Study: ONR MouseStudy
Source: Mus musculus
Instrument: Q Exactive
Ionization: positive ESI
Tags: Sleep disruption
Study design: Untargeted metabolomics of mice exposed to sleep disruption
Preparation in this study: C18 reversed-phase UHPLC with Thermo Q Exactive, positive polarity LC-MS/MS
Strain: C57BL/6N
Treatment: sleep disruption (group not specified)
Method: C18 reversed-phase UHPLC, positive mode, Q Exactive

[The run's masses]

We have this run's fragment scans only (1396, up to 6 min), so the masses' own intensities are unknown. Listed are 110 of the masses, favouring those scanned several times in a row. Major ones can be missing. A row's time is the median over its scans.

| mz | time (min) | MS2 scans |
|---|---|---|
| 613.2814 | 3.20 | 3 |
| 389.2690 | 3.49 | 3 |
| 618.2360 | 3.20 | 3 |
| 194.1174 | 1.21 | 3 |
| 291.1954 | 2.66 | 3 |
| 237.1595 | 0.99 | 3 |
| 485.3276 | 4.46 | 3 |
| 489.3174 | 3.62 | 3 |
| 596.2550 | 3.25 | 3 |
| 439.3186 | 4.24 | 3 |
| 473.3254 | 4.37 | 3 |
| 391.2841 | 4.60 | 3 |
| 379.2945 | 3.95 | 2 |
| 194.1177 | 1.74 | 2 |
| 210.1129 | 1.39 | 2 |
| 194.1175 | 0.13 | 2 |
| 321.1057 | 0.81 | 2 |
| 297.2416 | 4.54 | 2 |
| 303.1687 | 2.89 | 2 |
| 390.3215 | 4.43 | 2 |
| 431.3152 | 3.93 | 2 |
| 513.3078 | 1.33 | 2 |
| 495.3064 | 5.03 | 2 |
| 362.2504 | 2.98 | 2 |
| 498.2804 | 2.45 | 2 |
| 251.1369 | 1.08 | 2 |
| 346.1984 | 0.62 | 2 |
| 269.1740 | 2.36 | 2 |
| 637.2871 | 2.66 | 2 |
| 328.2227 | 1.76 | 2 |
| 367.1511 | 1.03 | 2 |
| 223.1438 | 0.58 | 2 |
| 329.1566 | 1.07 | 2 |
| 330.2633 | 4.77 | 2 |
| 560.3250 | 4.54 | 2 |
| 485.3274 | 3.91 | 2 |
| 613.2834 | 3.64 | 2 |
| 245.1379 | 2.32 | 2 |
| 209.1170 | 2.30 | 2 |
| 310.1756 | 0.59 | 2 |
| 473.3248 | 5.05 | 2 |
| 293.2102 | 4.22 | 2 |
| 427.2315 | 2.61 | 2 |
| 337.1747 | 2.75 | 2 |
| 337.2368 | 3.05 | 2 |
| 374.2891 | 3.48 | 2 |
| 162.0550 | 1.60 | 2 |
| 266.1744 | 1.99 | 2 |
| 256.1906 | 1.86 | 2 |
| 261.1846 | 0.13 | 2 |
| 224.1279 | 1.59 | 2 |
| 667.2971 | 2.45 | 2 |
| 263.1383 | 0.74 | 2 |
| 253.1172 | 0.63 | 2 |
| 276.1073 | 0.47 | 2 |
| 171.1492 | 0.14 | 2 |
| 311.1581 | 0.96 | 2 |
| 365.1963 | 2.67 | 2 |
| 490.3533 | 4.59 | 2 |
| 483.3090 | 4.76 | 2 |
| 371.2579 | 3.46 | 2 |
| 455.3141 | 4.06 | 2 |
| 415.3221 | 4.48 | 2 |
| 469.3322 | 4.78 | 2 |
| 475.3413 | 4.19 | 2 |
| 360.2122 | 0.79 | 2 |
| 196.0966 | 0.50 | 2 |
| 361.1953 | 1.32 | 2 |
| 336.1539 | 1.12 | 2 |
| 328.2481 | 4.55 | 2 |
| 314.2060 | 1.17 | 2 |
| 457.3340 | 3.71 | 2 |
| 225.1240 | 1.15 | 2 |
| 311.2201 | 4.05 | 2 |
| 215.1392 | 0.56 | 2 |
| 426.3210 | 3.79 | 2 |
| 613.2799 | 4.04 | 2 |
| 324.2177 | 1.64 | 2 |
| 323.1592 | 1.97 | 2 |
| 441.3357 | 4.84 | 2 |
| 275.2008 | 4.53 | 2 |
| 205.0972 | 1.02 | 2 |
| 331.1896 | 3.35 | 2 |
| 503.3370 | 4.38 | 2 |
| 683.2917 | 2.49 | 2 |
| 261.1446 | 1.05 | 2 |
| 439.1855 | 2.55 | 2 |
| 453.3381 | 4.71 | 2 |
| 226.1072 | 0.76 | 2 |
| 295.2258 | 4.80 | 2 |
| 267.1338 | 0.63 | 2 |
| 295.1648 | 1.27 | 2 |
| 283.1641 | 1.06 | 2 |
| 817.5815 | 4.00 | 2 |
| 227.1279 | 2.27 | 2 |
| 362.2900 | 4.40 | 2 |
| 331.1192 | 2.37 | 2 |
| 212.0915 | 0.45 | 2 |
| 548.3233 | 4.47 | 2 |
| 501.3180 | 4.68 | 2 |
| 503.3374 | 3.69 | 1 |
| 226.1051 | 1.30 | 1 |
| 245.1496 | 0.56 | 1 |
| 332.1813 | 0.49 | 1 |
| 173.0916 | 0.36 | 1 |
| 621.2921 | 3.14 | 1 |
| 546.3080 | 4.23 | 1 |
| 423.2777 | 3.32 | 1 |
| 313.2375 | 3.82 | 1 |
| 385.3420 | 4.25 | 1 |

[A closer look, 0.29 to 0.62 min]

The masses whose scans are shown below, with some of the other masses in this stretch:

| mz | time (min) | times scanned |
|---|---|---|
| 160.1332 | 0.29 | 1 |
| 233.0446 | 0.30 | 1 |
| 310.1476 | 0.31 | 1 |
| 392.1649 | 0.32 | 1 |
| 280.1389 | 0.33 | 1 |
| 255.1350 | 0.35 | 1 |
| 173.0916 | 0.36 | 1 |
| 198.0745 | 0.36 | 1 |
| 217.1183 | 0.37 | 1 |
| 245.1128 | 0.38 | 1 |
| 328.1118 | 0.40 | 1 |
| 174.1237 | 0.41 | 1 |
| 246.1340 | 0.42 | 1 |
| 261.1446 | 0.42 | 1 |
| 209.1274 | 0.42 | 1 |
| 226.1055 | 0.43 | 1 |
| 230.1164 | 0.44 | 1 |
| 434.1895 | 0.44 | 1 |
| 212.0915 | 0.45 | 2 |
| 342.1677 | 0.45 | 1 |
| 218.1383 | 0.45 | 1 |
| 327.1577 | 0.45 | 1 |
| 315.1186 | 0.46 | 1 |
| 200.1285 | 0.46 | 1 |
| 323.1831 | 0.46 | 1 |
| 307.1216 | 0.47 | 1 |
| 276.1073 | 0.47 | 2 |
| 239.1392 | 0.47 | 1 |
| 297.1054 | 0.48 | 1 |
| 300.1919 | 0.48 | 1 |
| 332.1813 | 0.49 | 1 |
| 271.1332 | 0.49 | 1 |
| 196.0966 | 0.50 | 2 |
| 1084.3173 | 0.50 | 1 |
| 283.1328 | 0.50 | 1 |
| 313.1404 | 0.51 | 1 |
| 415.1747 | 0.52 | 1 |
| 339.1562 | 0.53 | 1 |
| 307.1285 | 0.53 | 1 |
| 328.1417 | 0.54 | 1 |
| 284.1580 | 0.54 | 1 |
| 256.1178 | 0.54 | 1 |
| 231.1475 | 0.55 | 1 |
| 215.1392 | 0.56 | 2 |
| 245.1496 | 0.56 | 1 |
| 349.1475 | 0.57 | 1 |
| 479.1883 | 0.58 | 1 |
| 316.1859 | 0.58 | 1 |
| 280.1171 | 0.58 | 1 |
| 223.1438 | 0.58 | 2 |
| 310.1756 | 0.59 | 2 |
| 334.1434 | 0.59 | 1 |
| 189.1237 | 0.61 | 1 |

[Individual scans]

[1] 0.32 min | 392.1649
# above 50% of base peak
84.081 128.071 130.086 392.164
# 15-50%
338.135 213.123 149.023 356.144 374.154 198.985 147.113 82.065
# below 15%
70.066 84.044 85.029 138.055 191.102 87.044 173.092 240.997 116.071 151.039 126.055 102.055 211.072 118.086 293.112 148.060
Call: C15H26N3O9+; most likely C15H25N3O9 as [M+H]+. No structure assigned. Estimated probability 0.95.
Peak assignments: 70.066 = C4H8N+; 82.065 = C5H8N+; 84.044 = C4H6NO+; 84.081 = C5H10N+; 85.029 = C4H5O2+; 87.044 = C4H7O2+; 102.055 = C4H8NO2+; 116.071 = C5H10NO2+; 118.086 = C5H12NO2+; 126.055 = C6H8NO2+; 128.071 = C6H10NO2+; 130.086 = C6H12NO2+; 138.055 = C7H8NO2+; 147.113 = C6H15N2O2+; 148.060 = C5H10NO4+; 149.023 = C8H5O3+; 151.039 = C8H7O3+; 173.092 = C7H13N2O3+; 191.102 = C7H15N2O4+; 211.072 = C9H11N2O4+ (loss of C6H15NO5); 213.123 = C10H17N2O3+ (loss of C5H9NO6); 293.112 = C14H17N2O5+; 338.135 = C15H20N3O6+ (loss of 3 H2O); 356.144 = C15H22N3O7+ (loss of 2 H2O); 374.154 = C15H24N3O8+ (loss of H2O); 392.164 = C15H26N3O9+ (precursor)

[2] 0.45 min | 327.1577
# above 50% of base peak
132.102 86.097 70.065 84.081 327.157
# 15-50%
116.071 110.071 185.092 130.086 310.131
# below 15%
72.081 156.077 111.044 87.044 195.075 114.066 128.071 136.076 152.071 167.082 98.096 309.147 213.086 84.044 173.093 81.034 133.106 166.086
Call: Losses from the precursor: NH3 to 310.131. Low-mass fragments fit 116.071 C5H10NO2+, 98.096 C6H12N+, 87.044 C4H7O2+, 86.097 C5H12N+, 84.081 C5H10N+, 84.044 C4H6NO+, 72.081 C4H10N+, 70.065 C4H8N+. Possible markers: 86.097 (leucine or isoleucine immonium), 84.081 (lysine or pipecolate immonium), 70.065 (proline immonium). Candidate ion formulas, none certain: C12H27N2O6S+, score 0.38; C15H24ClN4O2+, score 0.14. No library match.

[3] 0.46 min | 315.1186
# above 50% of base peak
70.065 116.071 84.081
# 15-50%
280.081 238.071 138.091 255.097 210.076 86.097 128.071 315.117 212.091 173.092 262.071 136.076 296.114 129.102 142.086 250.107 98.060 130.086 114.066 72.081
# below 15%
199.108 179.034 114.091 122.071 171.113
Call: Losses from the precursor: H2O + NH3 to 280.081, C2H4O2 to 255.097. Candidate ion formulas, none certain: C13H19N2O7+, score 0.63. The first would be C13H18N2O7 as [M+H]+. If C13H19N2O7+: fragment formulas: 280.081 C13H14NO6+, 262.071 C13H12NO5+, 255.097 C11H15N2O5+, 238.071 C11H12NO5+, 212.091 C10H14NO4+, 210.076 C10H12NO4+, 199.108 C9H15N2O3+, 179.034 C9H7O4+, 173.092 C7H13N2O3+, 171.113 C8H15N2O2+, 142.086 C7H12NO2+, 138.091 C8H12NO+, 136.076 C8H10NO+, 130.086 C6H12NO2+, 129.102 C6H13N2O+, 128.071 C6H10NO2+, 116.071 C5H10NO2+, 114.091 C6H12NO+, 98.060 C5H8NO+, 86.097 C5H12N+, 84.081 C5H10N+, 72.081 C4H10N+, 70.065 C4H8N+. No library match.

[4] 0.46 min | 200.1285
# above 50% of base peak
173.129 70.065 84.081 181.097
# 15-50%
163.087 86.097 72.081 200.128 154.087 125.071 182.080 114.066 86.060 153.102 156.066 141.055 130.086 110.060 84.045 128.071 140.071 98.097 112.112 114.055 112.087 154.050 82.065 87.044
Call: Best ion formula, uncertain: C10H18NO3+. Estimated probability 0.74.
Peak assignments: 70.065 = C4H8N+ (loss of C6H10O3); 72.081 = C4H10N+ (loss of C6H8O3); 82.065 = C5H8N+ (loss of C5H10O3); 84.045 = C4H6NO+ (loss of C6H12O2); 84.081 = C5H10N+ (loss of C5H8O3); 86.060 = C4H8NO+ (loss of C6H10O2); 86.097 = C5H12N+ (loss of C5H6O3); 87.044 = C4H7O2+ (loss of C6H11NO); 98.097 = C6H12N+ (loss of C4H6O3); 110.060 = C6H8NO+ (loss of C4H10O2); 112.112 = C7H14N+ (loss of C3H4O3); 114.055 = C5H8NO2+ (loss of C5H10O); 128.071 = C6H10NO2+ (loss of C4H8O); 130.086 = C6H12NO2+ (loss of C4H6O); 140.071 = C7H10NO2+ (loss of C3H8O); 141.055 = C7H9O3+ (loss of C3H9N); 154.087 = C8H12NO2+ (loss of C2H6O); 156.066 = C7H10NO3+ (loss of C3H8); 200.128 = C10H18NO3+ (precursor)

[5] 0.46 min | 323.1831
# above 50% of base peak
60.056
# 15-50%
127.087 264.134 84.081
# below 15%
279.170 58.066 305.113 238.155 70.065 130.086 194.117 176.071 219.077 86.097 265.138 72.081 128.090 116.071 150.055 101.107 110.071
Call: Low-mass fragments fit 84.081 C5H10N+, 70.065 C4H8N+, 58.066 C3H8N+. Possible markers: 84.081 (lysine or pipecolate immonium). Formula: undetermined. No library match.

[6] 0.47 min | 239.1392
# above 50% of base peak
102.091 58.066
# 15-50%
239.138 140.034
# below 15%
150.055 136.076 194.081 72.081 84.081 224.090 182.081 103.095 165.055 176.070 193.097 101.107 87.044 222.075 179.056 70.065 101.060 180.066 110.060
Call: Composition C12H19N2O3+; not identified further. This scan alone may not settle the call. Estimated probability 0.94.
Peak assignments: 58.066 = C3H8N+ (loss of C9H11NO3); 72.081 = C4H10N+ (loss of C8H9NO3); 84.081 = C5H10N+ (loss of C7H9NO3); 101.107 = C5H13N2+ (loss of C7H6O3); 102.091 = C5H12NO+ (loss of C7H7NO2); 136.076 = C8H10NO+ (loss of C4H9NO2); 140.034 = C6H6NO3+ (loss of C6H13N); 150.055 = C8H8NO2+ (loss of C4H11NO); 165.055 = C9H9O3+ (loss of C3H10N2); 176.070 = C10H10NO2+; 182.081 = C9H12NO3+ (loss of C3H7N); 193.097 = C10H13N2O2+ (loss of C2H6O); 194.081 = C10H12NO3+ (loss of C2H7N); 239.138 = C12H19N2O3+ (precursor)

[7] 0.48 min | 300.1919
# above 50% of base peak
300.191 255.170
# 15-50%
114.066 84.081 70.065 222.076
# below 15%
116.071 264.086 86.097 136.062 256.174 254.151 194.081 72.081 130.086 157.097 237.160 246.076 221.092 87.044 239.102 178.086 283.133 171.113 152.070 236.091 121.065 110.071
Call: Best ion formula, uncertain: C14H26N3O4+. This scan alone may not settle the call. Estimated probability 0.71.
Peak assignments: 70.065 = C4H8N+; 72.081 = C4H10N+; 84.081 = C5H10N+; 86.097 = C5H12N+; 87.044 = C4H7O2+; 110.071 = C5H8N3+ (loss of C9H18O4); 114.066 = C4H8N3O+ (loss of C10H18O3); 121.065 = C8H9O+ (loss of C6H17N3O3); 130.086 = C6H12NO2+ (loss of C8H14N2O2); 136.062 = C7H8N2O+•; 152.070 = C8H10NO2+ (loss of C6H16N2O2); 157.097 = C7H13N2O2+ (loss of C7H13NO2); 171.113 = C8H15N2O2+ (loss of C6H11NO2); 237.160 = C13H21N2O2+ (loss of CH5NO2); 254.151 = C12H20N3O3+ (loss of C2H6O); 255.170 = C13H23N2O3+ (loss of CH3NO); 300.191 = C14H26N3O4+ (precursor)

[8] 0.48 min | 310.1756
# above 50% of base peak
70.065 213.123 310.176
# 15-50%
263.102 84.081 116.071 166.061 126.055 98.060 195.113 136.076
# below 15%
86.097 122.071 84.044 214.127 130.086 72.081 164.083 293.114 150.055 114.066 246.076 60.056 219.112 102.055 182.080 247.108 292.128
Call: Tentatively Pro-Pro-Pro, O=C(O)C1CCCN1C(=O)C1CCCN1C(=O)C1CCCN1 or a related isomer (C15H23N3O4, [M+H]+). Estimated probability 0.68.
Peak assignments: 70.065 = C4H8N+; 72.081 = C4H10N+; 84.044 = C4H6NO+; 84.081 = C5H10N+; 86.097 = C5H12N+; 98.060 = C5H8NO+; 102.055 = C4H8NO2+; 114.066 = C4H8N3O+ (loss of C11H16O3); 116.071 = C5H10NO2+ (loss of C10H14N2O2); 122.071 = C6H8N3+ (loss of C9H16O4); 126.055 = C6H8NO2+ (loss of C9H16N2O2); 130.086 = C6H12NO2+ (loss of C9H12N2O2); 136.076 = C8H10NO+ (loss of C7H14N2O3); 150.055 = C8H8NO2+ (loss of C7H16N2O2); 164.083 = C8H10N3O+ (loss of C7H14O3); 166.061 = C7H8N3O2+ (loss of C8H16O2); 182.080 = C9H12NO3+ (loss of C6H12N2O); 195.113 = C10H15N2O2+ (loss of C5H9NO2); 213.123 = C10H17N2O3+ (loss of C5H7NO); 219.112 = C12H15N2O2+ (loss of C3H9NO2); 247.108 = C13H15N2O3+; 310.176 = C15H24N3O4+ (precursor)

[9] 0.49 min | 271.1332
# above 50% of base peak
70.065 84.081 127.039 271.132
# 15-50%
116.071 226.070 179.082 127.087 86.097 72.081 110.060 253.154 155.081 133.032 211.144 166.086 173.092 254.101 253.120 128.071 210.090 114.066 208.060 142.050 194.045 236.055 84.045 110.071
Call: Low-mass fragments fit 86.097 C5H12N+, 84.081 C5H10N+, 84.045 C4H6NO+, 72.081 C4H10N+, 70.065 C4H8N+. Possible markers: 86.097 (leucine or isoleucine immonium), 84.081 (lysine or pipecolate immonium), 84.045 (glutamate or glutamine fragment). Formula: undetermined. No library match.

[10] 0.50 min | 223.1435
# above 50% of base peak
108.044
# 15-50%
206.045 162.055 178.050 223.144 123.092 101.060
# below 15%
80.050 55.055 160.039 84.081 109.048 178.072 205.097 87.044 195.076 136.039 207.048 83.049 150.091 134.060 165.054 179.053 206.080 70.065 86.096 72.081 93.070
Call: Best ion formula, uncertain: C12H19N2O2+. This scan alone may not settle the call. Estimated probability 0.76.
Peak assignments: 55.055 = C4H7+ (loss of C8H12N2O2); 80.050 = C5H6N+ (loss of C7H13NO2); 83.049 = C5H7O+ (loss of C7H12N2O); 84.081 = C5H10N+ (loss of C7H9NO2); 87.044 = C4H7O2+ (loss of C8H12N2); 101.060 = C5H9O2+ (loss of C7H10N2); 108.044 = C6H6NO+ (loss of C6H13NO); 123.092 = C7H11N2+ (loss of C5H8O2); 134.060 = C8H8NO+ (loss of C4H11NO); 136.039 = C7H6NO2+ (loss of C5H13N); 150.091 = C9H12NO+ (loss of C3H7NO); 223.144 = C12H19N2O2+ (precursor)

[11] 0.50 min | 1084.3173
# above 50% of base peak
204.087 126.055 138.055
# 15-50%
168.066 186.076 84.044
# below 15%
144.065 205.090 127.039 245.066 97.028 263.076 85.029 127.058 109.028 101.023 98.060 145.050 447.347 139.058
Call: Low-mass fragments fit 144.065 C6H10NO3+, 84.044 C4H6NO+. Possible markers: 84.044 (glutamate or glutamine fragment). Formula: undetermined. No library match.

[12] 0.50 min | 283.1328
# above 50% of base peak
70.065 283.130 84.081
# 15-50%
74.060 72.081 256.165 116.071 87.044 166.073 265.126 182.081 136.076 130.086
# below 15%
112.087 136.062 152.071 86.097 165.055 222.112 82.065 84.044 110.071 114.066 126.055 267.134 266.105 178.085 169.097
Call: Low-mass fragments fit 116.071 C5H10NO2+, 87.044 C4H7O2+, 86.097 C5H12N+, 84.081 C5H10N+, 84.044 C4H6NO+, 82.065 C5H8N+, 74.060 C3H8NO+, 72.081 C4H10N+, 70.065 C4H8N+. Possible markers: 84.081 (lysine or pipecolate immonium), 70.065 (proline immonium). Formula: undetermined. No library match.

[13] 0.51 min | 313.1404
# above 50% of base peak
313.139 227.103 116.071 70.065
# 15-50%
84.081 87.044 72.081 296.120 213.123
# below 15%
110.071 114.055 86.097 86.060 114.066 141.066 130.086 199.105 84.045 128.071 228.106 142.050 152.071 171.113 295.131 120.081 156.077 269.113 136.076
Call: Low-mass fragments fit 142.050 C6H8NO3+, 120.081 C8H10N+, 116.071 C5H10NO2+, 114.055 C5H8NO2+, 87.044 C4H7O2+, 86.097 C5H12N+, 86.060 C4H8NO+, 84.081 C5H10N+, 84.045 C4H6NO+, 72.081 C4H10N+, 70.065 C4H8N+. Possible markers: 84.081 (lysine or pipecolate immonium), 70.065 (proline immonium). Candidate ion formulas, none certain: C14H21N2O6+, score 0.35. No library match.

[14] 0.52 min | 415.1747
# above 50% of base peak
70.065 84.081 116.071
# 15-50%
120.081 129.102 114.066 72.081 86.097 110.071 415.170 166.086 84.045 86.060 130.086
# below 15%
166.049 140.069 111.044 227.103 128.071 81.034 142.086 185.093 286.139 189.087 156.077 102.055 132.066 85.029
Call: Low-mass fragments fit 132.066 C5H10NO3+, 120.081 C8H10N+, 116.071 C5H10NO2+, 102.055 C4H8NO2+, 86.097 C5H12N+, 86.060 C4H8NO+, 85.029 C4H5O2+, 84.081 C5H10N+, 84.045 C4H6NO+, 72.081 C4H10N+, 70.065 C4H8N+. Possible markers: 120.081 (phenylalanine immonium), 86.097 (leucine or isoleucine immonium), 84.081 (lysine or pipecolate immonium). Candidate ion formulas, none certain: C24H23N4O3+, score 0.46. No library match.

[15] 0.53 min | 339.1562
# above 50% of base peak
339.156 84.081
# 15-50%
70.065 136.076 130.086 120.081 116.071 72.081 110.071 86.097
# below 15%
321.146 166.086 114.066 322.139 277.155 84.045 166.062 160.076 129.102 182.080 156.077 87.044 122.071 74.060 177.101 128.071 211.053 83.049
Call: Losses from the precursor: H2O to 321.146, C8H13NO5 to 136.076. Low-mass fragments fit 120.081 C8H10N+, 116.071 C5H10NO2+, 87.044 C4H7O2+, 86.097 C5H12N+, 84.081 C5H10N+, 84.045 C4H6NO+, 74.060 C3H8NO+, 72.081 C4H10N+, 70.065 C4H8N+. Possible markers: 120.081 (phenylalanine immonium), 86.097 (leucine or isoleucine immonium), 84.081 (lysine or pipecolate immonium). Candidate ion formulas, none certain: C16H23N2O6+, score 0.11. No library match.

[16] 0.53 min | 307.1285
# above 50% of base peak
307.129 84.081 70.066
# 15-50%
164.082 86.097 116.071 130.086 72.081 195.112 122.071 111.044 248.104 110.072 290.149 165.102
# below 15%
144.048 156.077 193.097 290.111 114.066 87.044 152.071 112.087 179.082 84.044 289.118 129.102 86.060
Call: Best ion formula, uncertain: C15H19N2O5+. This ion alone may not settle the call. Estimated probability 0.74.
Peak assignments: 70.066 = C4H8N+; 72.081 = C4H10N+; 84.044 = C4H6NO+; 84.081 = C5H10N+; 86.060 = C4H8NO+; 86.097 = C5H12N+; 87.044 = C4H7O2+; 111.044 = C6H7O2+ (loss of C9H12N2O3); 116.071 = C5H10NO2+ (loss of C10H9NO3); 129.102 = C6H13N2O+ (loss of C9H6O4); 130.086 = C6H12NO2+ (loss of C9H7NO3); 152.071 = C8H10NO2+ (loss of C7H9NO3); 164.082 = C10H12O2+•; 165.102 = C9H13N2O+ (loss of C6H6O4); 179.082 = C9H11N2O2+ (loss of C6H8O3); 193.097 = C10H13N2O2+ (loss of C5H6O3); 195.112 = C10H15N2O2+ (loss of C5H4O3); 248.104 = C14H16O4+•; 289.118 = C15H17N2O4+ (loss of H2O); 307.129 = C15H19N2O5+ (precursor)

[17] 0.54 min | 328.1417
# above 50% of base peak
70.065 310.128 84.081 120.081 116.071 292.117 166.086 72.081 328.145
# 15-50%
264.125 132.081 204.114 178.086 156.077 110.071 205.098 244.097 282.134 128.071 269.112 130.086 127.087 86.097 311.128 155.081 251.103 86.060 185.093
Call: Losses from the precursor: CH2O2 + H2O to 264.125. Low-mass fragments fit 132.081 C9H10N+, 120.081 C8H10N+, 116.071 C5H10NO2+, 86.097 C5H12N+, 86.060 C4H8NO+, 84.081 C5H10N+, 72.081 C4H10N+, 70.065 C4H8N+. Possible markers: 120.081 (phenylalanine immonium), 86.097 (leucine or isoleucine immonium), 84.081 (lysine or pipecolate immonium). Formula: undetermined. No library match.

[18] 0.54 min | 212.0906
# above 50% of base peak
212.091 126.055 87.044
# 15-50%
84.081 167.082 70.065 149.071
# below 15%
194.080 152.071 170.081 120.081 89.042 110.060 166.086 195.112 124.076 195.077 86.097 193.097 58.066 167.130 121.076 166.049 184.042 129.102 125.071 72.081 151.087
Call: C10H14NO4+; most likely C10H13NO4 as [M+H]+. No structure assigned. Estimated probability 0.77.
Peak assignments: 58.066 = C3H8N+ (loss of C7H6O4); 70.065 = C4H8N+ (loss of C6H6O4); 72.081 = C4H10N+ (loss of C6H4O4); 84.081 = C5H10N+ (loss of C5H4O4); 87.044 = C4H7O2+ (loss of C6H7NO2); 110.060 = C6H8NO+ (loss of C4H6O3); 120.081 = C8H10N+ (loss of C2H4O4); 124.076 = C7H10NO+ (loss of C3H4O3); 126.055 = C6H8NO2+ (loss of C4H6O2); 152.071 = C8H10NO2+ (loss of C2H4O2); 166.049 = C8H8NO3+ (loss of C2H6O); 166.086 = C9H12NO2+ (loss of CH2O2); 170.081 = C8H12NO3+ (loss of C2H2O); 212.091 = C10H14NO4+ (precursor)

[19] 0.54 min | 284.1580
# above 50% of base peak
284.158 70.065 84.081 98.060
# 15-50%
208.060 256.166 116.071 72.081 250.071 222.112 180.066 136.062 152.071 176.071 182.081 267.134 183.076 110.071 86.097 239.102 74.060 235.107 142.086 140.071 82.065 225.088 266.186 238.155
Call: Losses from the precursor: C2H7N to 239.102. Candidate ion formulas, none certain: C13H22N3O4+, score 0.62. The first would be C13H21N3O4 as [M+H]+. If C13H22N3O4+: peaks explained: 267.134 C13H19N2O4+, 256.166 C12H22N3O3+, 239.102 C11H15N2O4+, 238.155 C12H20N3O2+, 235.107 C12H15N2O3+, 225.088 C10H13N2O4+, 222.112 C12H16NO3+, 183.076 C8H11N2O3+, 182.081 C9H12NO3+, 180.066 C9H10NO3+, 176.071 C10H10NO2+, 152.071 C8H10NO2+, 142.086 C7H12NO2+, 140.071 C7H10NO2+, 116.071 C5H10NO2+, 110.071 C5H8N3+, 98.060 C5H8NO+, 86.097 C5H12N+, 84.081 C5H10N+, 82.065 C5H8N+, 74.060 C3H8NO+, 72.081 C4H10N+, 70.065 C4H8N+. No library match.

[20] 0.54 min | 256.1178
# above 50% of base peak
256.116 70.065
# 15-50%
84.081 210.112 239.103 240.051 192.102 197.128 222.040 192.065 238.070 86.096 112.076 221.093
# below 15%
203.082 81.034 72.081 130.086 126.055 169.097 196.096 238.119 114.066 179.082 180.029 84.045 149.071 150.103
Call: Best ion formula, uncertain: C12H18NO5+. This scan alone may not settle the call. Estimated probability 0.80.
Peak assignments: 70.065 = C4H8N+ (loss of C8H10O5); 72.081 = C4H10N+ (loss of C8H8O5); 81.034 = C5H5O+ (loss of C7H13NO4); 84.045 = C4H6NO+ (loss of C8H12O4); 84.081 = C5H10N+ (loss of C7H8O5); 86.096 = C5H12N+ (loss of C7H6O5); 112.076 = C6H10NO+ (loss of C6H8O4); 126.055 = C6H8NO2+ (loss of C6H10O3); 130.086 = C6H12NO2+ (loss of C6H6O3); 192.065 = C10H10NO3+; 192.102 = C11H14NO2+ (loss of CH2O2 + H2O); 196.096 = C10H14NO3+ (loss of C2H4O2); 210.112 = C11H16NO3+ (loss of CH2O2); 256.116 = C12H18NO5+ (precursor)

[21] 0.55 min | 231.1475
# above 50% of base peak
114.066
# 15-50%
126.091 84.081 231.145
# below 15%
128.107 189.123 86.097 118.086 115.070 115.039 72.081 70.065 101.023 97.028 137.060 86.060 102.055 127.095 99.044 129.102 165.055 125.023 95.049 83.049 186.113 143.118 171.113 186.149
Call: Low-mass fragments fit 86.097 C5H12N+, 84.081 C5H10N+. Possible markers: 84.081 (lysine or pipecolate immonium). Formula: undetermined. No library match.

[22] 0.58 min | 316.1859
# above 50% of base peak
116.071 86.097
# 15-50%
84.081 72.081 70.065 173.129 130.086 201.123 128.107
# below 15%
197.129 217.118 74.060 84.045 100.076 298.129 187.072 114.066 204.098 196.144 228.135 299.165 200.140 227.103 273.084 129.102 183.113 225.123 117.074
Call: Tentatively Thr-Val-Pro, CC(C)C(NC(=O)C(N)C(C)O)C(=O)N1CCCC1C(=O)O or a related isomer (C14H25N3O5, [M+H]+). Estimated probability 0.50. Class: Carboxylic acids and derivatives.
Structure candidates for C14H25N3O5 [M+H]+, most likely first: Thr-Val-Pro, CC(C)C(NC(=O)C(N)C(C)O)C(=O)N1CCCC1C(=O)O (0.23); Val-Thr-Pro, CC(C)C(N)C(=O)NC(C(=O)N1CCCC1C(=O)O)C(C)O (0.09); none of these (0.68)
Peak assignments: 70.065 = C4H8N+; 72.081 = C4H10N+; 74.060 = C3H8NO+; 84.045 = C4H6NO+; 84.081 = C5H10N+; 86.097 = C5H12N+; 100.076 = C5H10NO+; 114.066 = C4H8N3O+; 116.071 = C5H10NO2+; 128.107 = C7H14NO+ (loss of C7H12N2O4); 129.102 = C6H13N2O+ (loss of C8H13NO4); 130.086 = C6H12NO2+ (loss of C8H14N2O3); 173.129 = C8H17N2O2+ (loss of C6H9NO3); 183.113 = C9H15N2O2+ (loss of C5H11NO3); 187.072 = C7H11N2O4+ (loss of C7H15NO); 196.144 = C10H18N3O+ (loss of C4H8O4); 197.129 = C10H17N2O2+ (loss of C4H9NO3); 200.140 = C9H18N3O2+ (loss of C5H8O3); 201.123 = C9H17N2O3+ (loss of C5H9NO2); 204.098 = C7H14N3O4+ (loss of C7H12O); 217.118 = C9H17N2O4+ (loss of C5H9NO); 225.123 = C11H17N2O3+ (loss of C3H9NO2); 227.103 = C10H15N2O4+ (loss of C4H11NO); 228.135 = C10H18N3O3+ (loss of C4H8O2)

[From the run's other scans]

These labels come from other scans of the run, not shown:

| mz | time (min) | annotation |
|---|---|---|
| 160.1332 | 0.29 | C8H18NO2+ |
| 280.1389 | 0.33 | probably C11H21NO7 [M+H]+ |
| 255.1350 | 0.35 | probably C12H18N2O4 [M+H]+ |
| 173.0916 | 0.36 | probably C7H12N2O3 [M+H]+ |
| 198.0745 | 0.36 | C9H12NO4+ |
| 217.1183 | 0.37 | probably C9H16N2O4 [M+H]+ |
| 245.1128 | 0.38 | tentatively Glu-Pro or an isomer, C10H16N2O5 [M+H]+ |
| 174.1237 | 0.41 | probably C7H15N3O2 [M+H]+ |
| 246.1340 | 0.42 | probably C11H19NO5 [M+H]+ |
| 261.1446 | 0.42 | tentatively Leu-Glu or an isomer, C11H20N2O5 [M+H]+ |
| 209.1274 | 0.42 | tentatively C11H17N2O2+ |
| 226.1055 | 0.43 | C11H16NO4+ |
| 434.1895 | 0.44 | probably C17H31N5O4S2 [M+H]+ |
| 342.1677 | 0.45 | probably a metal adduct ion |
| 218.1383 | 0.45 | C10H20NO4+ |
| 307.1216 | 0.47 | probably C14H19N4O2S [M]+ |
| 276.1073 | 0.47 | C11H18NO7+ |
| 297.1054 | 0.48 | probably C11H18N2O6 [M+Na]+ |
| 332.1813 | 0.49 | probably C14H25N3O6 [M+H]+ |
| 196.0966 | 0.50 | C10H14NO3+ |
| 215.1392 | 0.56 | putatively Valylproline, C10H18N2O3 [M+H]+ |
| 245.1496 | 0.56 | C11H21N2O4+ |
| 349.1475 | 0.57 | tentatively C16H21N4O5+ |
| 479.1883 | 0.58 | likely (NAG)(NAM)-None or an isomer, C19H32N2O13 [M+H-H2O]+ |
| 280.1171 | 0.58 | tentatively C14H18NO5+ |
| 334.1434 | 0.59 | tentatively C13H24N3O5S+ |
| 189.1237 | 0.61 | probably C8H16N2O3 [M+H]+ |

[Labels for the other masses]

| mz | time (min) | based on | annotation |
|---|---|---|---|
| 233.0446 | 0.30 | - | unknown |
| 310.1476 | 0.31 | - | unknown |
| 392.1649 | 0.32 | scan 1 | probably C15H25N3O9 [M+H]+ |
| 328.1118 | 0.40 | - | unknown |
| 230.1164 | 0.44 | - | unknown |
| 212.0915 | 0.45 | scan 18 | probably C10H13NO4 [M+H]+ |
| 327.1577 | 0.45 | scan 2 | unknown |
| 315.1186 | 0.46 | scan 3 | unknown |
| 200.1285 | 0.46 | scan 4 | tentatively C10H18NO3+ |
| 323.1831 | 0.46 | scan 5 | unknown |
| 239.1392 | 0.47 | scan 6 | probably C12H19N2O3+ |
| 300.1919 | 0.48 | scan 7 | tentatively C14H26N3O4+ |
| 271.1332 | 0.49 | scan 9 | unknown |
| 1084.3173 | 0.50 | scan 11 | unknown |
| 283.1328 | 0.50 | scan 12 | unknown |
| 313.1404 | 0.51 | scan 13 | unknown |
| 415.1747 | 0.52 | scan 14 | unknown |
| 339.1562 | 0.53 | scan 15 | unknown |
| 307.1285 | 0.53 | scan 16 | tentatively C15H19N2O5+ |
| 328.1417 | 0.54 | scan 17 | unknown |
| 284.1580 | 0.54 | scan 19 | unknown |
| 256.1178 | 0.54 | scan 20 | tentatively C12H18NO5+ |
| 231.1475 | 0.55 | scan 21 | unknown |
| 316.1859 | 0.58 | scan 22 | tentatively Thr-Val-Pro or an isomer, C14H25N3O5 [M+H]+ |
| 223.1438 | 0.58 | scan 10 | tentatively C12H19N2O2+ |
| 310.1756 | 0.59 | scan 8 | tentatively Pro-Pro-Pro or an isomer, C15H23N3O4 [M+H]+ |